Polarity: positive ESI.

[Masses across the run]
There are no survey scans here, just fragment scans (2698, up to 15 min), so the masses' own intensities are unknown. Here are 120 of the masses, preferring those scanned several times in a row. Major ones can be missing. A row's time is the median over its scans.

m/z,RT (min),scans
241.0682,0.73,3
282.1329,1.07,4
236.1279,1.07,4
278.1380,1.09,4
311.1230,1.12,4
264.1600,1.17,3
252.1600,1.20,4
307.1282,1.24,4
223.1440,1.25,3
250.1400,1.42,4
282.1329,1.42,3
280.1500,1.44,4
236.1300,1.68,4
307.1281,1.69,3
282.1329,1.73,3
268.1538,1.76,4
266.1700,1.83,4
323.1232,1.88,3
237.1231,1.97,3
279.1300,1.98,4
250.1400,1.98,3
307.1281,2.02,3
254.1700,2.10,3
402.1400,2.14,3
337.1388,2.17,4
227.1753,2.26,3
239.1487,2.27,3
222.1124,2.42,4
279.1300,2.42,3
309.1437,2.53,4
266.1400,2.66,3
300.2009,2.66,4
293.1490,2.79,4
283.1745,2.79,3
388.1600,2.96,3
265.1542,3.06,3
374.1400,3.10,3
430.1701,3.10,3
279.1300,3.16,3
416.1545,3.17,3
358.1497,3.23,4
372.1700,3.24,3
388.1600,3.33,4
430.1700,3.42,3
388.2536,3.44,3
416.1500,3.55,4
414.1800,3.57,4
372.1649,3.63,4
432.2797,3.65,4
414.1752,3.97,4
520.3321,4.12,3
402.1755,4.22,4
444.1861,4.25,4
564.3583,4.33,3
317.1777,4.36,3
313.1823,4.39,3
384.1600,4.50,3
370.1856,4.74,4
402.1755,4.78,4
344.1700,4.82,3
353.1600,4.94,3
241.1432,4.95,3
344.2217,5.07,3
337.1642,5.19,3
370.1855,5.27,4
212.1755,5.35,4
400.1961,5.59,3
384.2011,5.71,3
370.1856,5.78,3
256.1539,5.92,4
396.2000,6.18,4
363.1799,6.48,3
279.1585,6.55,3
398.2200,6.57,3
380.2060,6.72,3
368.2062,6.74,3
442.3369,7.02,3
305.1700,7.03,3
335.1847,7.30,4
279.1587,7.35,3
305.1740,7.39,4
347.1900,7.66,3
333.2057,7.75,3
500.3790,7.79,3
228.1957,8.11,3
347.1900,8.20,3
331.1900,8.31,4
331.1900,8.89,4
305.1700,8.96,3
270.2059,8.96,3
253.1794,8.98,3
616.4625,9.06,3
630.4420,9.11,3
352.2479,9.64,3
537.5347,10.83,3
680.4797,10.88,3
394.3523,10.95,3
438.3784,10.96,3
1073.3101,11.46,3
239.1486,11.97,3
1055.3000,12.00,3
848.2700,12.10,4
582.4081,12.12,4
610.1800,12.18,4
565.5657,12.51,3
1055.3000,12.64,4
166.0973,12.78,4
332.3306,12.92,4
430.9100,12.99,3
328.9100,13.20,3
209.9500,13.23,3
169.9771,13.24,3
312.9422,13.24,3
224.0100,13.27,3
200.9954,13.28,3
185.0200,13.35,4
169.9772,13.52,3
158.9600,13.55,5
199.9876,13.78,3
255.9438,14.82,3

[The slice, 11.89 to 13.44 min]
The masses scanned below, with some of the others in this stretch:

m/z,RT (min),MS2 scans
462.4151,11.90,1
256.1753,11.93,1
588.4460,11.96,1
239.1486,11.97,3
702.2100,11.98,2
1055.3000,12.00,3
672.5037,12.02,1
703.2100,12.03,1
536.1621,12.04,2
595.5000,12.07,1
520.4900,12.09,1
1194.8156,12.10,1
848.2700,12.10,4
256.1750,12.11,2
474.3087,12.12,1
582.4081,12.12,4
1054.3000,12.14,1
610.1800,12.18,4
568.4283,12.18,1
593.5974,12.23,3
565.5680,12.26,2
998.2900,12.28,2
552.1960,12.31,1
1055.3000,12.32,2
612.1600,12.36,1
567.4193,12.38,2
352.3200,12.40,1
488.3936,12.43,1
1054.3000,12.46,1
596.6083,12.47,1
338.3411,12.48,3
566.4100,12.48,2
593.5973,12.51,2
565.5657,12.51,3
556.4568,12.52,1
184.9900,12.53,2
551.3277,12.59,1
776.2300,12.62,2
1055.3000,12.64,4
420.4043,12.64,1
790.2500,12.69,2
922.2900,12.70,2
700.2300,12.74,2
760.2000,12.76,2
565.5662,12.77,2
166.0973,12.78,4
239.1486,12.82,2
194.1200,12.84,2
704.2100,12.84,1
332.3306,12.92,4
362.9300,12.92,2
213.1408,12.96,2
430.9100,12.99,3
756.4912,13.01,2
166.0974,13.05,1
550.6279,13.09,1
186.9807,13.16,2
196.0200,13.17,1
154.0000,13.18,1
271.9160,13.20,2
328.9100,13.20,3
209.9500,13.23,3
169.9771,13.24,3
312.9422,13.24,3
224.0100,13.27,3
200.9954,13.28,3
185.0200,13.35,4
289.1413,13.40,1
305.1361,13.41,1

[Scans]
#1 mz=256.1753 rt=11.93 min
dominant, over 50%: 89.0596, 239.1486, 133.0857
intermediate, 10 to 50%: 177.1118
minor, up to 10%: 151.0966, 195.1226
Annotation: Likely pentaethylene glycol, OCCOCCOCCOCCOCCO or a close isomer (C10H22O6, [M+NH4]+). Likely class: Organooxygen compounds.
Peak assignments:
239.1486: C10H23O6+ (NH3 lost)
195.1226: C8H19O5+ (C2H7NO lost)
177.1118: C8H17O4+
151.0966: C6H15O4+
89.0596: C4H9O2+
Structure candidates for C10H22O6 [M+NH4]+, most likely first:
pentaethylene glycol, OCCOCCOCCOCCOCCO (0.46)
other (0.54)

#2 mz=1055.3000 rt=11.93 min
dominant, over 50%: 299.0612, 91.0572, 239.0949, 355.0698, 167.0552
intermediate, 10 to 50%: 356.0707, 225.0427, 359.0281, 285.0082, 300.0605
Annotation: Reads as siloxane background ion.

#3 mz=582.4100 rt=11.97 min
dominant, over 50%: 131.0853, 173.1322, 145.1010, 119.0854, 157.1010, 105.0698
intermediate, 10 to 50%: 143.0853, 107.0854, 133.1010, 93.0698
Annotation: Small ions: 173.1322 C13H17+, 157.1010 C12H13+, 143.0853 C11H11+, 131.0853 C10H11+, 119.0854 C9H11+, 107.0854 C8H11+, 105.0698 C8H9+, 93.0698 C7H9+. Tentative formulas, best first: C29H61NO8P+ 0.08. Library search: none.

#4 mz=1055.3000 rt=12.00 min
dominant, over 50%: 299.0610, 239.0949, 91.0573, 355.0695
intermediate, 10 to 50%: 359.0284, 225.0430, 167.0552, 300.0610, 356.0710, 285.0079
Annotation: Reads as siloxane background ion.

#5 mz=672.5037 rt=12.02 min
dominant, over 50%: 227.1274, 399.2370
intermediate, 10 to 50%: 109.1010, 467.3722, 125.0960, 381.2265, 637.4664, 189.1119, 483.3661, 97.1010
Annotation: Best ion formula, uncertain: C37H70NO9+.
Peak assignments:
637.4664: C37H65O8+ (H2O + NH3 lost)
483.3661: C28H51O6+
467.3722: C28H51O5+
399.2370: C21H35O7+
227.1274: C12H19O4+
189.1119: C9H17O4+
125.0960: C8H13O+
109.1010: C8H13+
97.1010: C7H13+

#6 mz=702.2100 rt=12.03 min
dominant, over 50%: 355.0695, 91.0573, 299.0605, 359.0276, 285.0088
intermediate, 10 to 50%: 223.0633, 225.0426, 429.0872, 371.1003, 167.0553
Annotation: Reads as siloxane background ion.

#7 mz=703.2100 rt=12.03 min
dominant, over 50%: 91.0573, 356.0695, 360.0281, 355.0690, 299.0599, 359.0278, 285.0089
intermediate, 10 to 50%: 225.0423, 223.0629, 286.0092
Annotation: Reads as siloxane background ion.

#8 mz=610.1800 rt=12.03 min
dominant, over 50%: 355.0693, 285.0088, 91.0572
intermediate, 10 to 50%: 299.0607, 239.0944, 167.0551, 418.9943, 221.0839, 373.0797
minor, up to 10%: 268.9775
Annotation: Reads as siloxane background ion.

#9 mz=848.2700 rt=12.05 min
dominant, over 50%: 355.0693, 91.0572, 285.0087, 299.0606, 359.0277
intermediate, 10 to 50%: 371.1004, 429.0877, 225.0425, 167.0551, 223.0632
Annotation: Reads as siloxane background ion.

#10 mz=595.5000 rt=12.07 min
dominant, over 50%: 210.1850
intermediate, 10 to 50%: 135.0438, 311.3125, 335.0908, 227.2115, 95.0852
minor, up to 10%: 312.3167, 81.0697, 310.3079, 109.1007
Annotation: Small ions: 109.1007 C8H13+, 95.0852 C7H11+, 81.0697 C6H9+. No formula scored well. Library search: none.

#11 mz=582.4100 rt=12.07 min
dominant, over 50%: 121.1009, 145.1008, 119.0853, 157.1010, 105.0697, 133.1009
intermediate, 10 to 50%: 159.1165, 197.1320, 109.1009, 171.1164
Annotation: Tentative formulas, best first: C31H56N3O7+ 0.62. Assuming C31H56N3O7+: assigned ions: 197.1320 C15H17+, 171.1164 C13H15+, 159.1165 C12H15+, 157.1010 C12H13+, 119.0853 C9H11+, 109.1009 C8H13+, 105.0697 C8H9+. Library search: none.

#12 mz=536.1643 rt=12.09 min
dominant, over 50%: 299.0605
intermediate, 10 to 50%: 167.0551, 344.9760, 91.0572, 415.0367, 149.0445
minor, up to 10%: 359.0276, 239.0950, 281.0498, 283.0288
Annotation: Reads as siloxane background ion.

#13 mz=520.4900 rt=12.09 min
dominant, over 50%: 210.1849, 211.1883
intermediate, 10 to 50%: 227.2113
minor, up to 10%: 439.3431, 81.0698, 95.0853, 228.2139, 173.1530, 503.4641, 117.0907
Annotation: Best ion formula, uncertain: C33H63N2O2+. What was isolated is the M+1 isotope of that ion.

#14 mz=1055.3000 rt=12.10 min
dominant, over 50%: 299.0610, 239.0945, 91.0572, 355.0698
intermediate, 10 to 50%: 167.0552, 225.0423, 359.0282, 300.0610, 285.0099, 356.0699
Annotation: Reads as siloxane background ion.

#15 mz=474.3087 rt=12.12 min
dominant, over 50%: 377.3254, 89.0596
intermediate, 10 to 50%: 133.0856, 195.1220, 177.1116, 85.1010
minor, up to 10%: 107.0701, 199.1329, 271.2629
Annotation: Tentatively CCCCCCCCCCCCCOCCOCCOCCOCCOS(=O)(=O)O or a related isomer (C21H44O8S, [M+NH4]+).
Peak assignments:
377.3254: C21H45O5+ (H3NO3S lost)
271.2629: C17H35O2+
199.1329: C11H19O3+
195.1220: C8H19O5+
177.1116: C8H17O4+
107.0701: C4H11O3+
89.0596: C4H9O2+
85.1010: C6H13+

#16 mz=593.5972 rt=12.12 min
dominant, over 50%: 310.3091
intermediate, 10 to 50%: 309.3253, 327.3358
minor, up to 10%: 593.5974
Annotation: Likely CCCCCCCCCCCCCCCCCC(=O)NCCNC(=O)CCCCCCCCCCCCCCCCC or a close isomer (C38H76N2O2, [M+H]+). Likely class: Fatty Acyls.
Peak assignments:
593.5974: C38H77N2O2+ (precursor)
327.3358: C20H43N2O+
310.3091: C20H40NO+
309.3253: C20H41N2+

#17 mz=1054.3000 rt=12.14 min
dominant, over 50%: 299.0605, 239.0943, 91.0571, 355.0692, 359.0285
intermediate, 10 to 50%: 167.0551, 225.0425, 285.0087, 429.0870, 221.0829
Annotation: Reads as siloxane background ion.

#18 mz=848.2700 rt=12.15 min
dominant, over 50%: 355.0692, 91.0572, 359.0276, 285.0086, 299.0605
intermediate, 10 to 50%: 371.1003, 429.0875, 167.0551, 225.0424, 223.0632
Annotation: Reads as siloxane background ion.

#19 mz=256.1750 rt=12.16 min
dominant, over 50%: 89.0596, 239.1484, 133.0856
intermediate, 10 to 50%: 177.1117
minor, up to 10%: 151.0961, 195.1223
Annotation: Likely pentaethylene glycol, OCCOCCOCCOCCOCCO or a close isomer (C10H22O6, [M+NH4]+). Likely class: Organooxygen compounds.
Peak assignments:
239.1484: C10H23O6+ (NH3 lost)
195.1223: C8H19O5+ (C2H7NO lost)
177.1117: C8H17O4+
151.0961: C6H15O4+
89.0596: C4H9O2+
Structure candidates for C10H22O6 [M+NH4]+, most likely first:
pentaethylene glycol, OCCOCCOCCOCCOCCO (0.46)
other (0.54)

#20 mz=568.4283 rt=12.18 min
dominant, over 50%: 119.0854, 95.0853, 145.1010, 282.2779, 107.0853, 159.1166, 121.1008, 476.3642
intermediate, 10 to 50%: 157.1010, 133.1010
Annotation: Small ions: 159.1166 C12H15+, 157.1010 C12H13+, 119.0854 C9H11+, 107.0853 C8H11+, 95.0853 C7H11+. No formula scored well. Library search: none.

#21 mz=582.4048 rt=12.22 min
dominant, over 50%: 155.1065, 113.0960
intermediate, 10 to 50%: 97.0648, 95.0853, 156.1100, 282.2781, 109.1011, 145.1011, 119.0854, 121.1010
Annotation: Small ions: 155.1065 C9H15O2+, 119.0854 C9H11+, 113.0960 C7H13O+, 109.1011 C8H13+, 97.0648 C6H9O+, 95.0853 C7H11+. No formula scored well. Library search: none.

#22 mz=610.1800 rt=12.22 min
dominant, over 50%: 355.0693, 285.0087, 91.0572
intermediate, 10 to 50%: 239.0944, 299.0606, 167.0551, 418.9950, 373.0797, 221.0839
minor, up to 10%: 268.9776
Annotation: Reads as siloxane background ion.

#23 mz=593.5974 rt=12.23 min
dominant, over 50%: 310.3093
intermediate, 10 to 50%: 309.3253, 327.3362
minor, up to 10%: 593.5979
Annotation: Likely CCCCCCCCCCCCCCCCCC(=O)NCCNC(=O)CCCCCCCCCCCCCCCCC or a close isomer (C38H76N2O2, [M+H]+). Likely class: Fatty Acyls.
Peak assignments:
593.5979: C38H77N2O2+ (precursor)
327.3362: C20H43N2O+
310.3093: C20H40NO+
309.3253: C20H41N2+

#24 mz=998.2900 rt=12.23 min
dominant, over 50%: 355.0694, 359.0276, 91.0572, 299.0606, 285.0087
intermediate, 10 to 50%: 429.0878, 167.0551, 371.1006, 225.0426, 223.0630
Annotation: Reads as siloxane background ion.

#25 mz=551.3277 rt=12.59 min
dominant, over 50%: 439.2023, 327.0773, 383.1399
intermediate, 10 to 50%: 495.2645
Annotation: Tentatively bis(2,4-ditert-butylphenyl) phenyl phosphate, CC(C)(C)c1ccc(OP(=O)(Oc2ccccc2)Oc2ccc(C(C)(C)C)cc2C(C)(C)C)c(C(C)(C)C)c1 (C34H47O4P, [M+H]+).
Peak assignments:
495.2645: C30H40O4P+ (C4H8 lost)
439.2023: C26H32O4P+
383.1399: C22H24O4P+
327.0773: C18H16O4P+
Structure candidates for C34H47O4P [M+H]+, most likely first:
bis(2,4-ditert-butylphenyl) phenyl phosphate, CC(C)(C)c1ccc(OP(=O)(Oc2ccccc2)Oc2ccc(C(C)(C)C)cc2C(C)(C)C)c(C(C)(C)C)c1 (0.54)
other (0.46)

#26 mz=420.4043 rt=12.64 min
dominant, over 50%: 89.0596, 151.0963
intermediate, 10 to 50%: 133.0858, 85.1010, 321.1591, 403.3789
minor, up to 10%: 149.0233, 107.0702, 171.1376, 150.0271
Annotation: Tentatively 2-[2-(2-octadecoxyethoxy)ethoxy]ethanol, CCCCCCCCCCCCCCCCCCOCCOCCOCCO or a related isomer (C24H50O4, [M+NH4]+). Likely class: Organooxygen compounds.
Peak assignments:
403.3789: C24H51O4+ (NH3 lost)
171.1376: C10H19O2+
151.0963: C6H15O4+
107.0702: C4H11O3+
85.1010: C6H13+

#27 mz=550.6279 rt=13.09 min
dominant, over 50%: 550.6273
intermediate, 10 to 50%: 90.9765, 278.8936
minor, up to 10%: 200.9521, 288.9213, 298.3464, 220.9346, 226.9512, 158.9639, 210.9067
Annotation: Reads as inorganic or metal-containing ion.

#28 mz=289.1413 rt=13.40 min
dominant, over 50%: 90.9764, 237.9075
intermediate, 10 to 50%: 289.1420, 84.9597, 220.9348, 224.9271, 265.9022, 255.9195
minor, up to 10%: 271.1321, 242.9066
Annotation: Ion formula C15H22NaO4+; adduct and structure open. Another ion of the same compound would help confirm this. Much of the strong signal is not assigned to this ion.

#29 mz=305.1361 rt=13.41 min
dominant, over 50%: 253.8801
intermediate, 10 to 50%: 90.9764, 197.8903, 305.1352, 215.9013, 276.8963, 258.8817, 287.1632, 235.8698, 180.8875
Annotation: Best ion formula, uncertain: C15H22NaO5+. Another ion of the same compound would help confirm this. Much of the strong signal is not assigned to this ion.

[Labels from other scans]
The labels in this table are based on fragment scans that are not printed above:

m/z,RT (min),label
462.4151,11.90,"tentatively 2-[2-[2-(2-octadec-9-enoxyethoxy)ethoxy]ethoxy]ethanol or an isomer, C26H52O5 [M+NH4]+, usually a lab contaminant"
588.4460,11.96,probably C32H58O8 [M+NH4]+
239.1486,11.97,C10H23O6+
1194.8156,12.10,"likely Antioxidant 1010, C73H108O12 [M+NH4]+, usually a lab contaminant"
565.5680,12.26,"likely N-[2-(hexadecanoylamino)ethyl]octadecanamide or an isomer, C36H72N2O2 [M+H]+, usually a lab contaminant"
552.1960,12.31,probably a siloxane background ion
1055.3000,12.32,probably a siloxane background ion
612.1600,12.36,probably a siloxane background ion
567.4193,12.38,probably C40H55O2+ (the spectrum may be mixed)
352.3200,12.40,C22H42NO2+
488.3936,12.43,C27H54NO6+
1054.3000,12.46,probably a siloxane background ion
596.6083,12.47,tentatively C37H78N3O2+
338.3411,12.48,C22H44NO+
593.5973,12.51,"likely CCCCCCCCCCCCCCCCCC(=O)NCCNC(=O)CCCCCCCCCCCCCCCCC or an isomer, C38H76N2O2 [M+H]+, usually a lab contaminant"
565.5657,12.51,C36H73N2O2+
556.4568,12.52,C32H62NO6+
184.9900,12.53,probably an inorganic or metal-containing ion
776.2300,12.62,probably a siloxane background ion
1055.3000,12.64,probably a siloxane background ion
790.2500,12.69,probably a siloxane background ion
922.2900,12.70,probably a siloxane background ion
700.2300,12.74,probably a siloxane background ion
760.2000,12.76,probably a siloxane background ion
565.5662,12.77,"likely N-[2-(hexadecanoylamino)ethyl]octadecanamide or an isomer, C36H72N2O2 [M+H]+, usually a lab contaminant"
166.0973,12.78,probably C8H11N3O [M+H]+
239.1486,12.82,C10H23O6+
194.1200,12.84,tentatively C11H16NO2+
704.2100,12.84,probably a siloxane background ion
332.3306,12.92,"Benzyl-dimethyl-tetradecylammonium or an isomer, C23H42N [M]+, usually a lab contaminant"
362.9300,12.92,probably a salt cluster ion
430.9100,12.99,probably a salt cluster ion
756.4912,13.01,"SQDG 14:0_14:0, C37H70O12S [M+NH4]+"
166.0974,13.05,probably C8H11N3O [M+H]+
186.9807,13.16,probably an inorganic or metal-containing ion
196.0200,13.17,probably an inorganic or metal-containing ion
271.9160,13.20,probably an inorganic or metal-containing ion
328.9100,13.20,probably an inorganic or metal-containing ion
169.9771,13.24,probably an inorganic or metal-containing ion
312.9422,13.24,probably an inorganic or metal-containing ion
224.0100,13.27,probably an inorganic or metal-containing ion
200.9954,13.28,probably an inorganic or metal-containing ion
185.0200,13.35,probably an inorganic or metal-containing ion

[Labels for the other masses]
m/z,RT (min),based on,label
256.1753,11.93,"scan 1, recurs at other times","likely pentaethylene glycol or an isomer, C10H22O6 [M+NH4]+, usually a lab contaminant (perhaps background, or a peak's tail)"
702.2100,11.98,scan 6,probably a siloxane background ion
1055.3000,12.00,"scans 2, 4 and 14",probably a siloxane background ion
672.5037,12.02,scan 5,tentatively C37H70NO9+
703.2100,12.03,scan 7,probably a siloxane background ion
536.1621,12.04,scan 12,probably a siloxane background ion
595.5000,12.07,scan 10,not assigned
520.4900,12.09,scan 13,perhaps an isotope peak of C33H63N2O2+
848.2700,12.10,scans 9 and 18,probably a siloxane background ion
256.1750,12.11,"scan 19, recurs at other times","likely pentaethylene glycol or an isomer, C10H22O6 [M+NH4]+, usually a lab contaminant (perhaps background, or a peak's tail)"
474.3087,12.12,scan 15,"tentatively CCCCCCCCCCCCCOCCOCCOCCOCCOS(=O)(=O)O or an isomer, C21H44O8S [M+NH4]+, usually a lab contaminant"
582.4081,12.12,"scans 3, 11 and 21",not assigned
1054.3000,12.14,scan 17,probably a siloxane background ion
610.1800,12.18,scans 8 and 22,probably a siloxane background ion
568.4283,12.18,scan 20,not assigned
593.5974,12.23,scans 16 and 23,"likely CCCCCCCCCCCCCCCCCC(=O)NCCNC(=O)CCCCCCCCCCCCCCCCC or an isomer, C38H76N2O2 [M+H]+, usually a lab contaminant"
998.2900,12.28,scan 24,probably a siloxane background ion
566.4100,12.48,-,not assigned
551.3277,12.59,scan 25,"tentatively bis(2,4-ditert-butylphenyl) phenyl phosphate, C34H47O4P [M+H]+, usually a lab contaminant"
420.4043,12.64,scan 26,"tentatively 2-[2-(2-octadecoxyethoxy)ethoxy]ethanol or an isomer, C24H50O4 [M+NH4]+, usually a lab contaminant"
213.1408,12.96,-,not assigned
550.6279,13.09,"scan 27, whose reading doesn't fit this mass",not assigned
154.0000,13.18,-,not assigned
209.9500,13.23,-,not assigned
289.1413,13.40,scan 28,probably C15H22NaO4+ (the spectrum may be mixed)
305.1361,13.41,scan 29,tentatively C15H22NaO5+ (the spectrum may be mixed)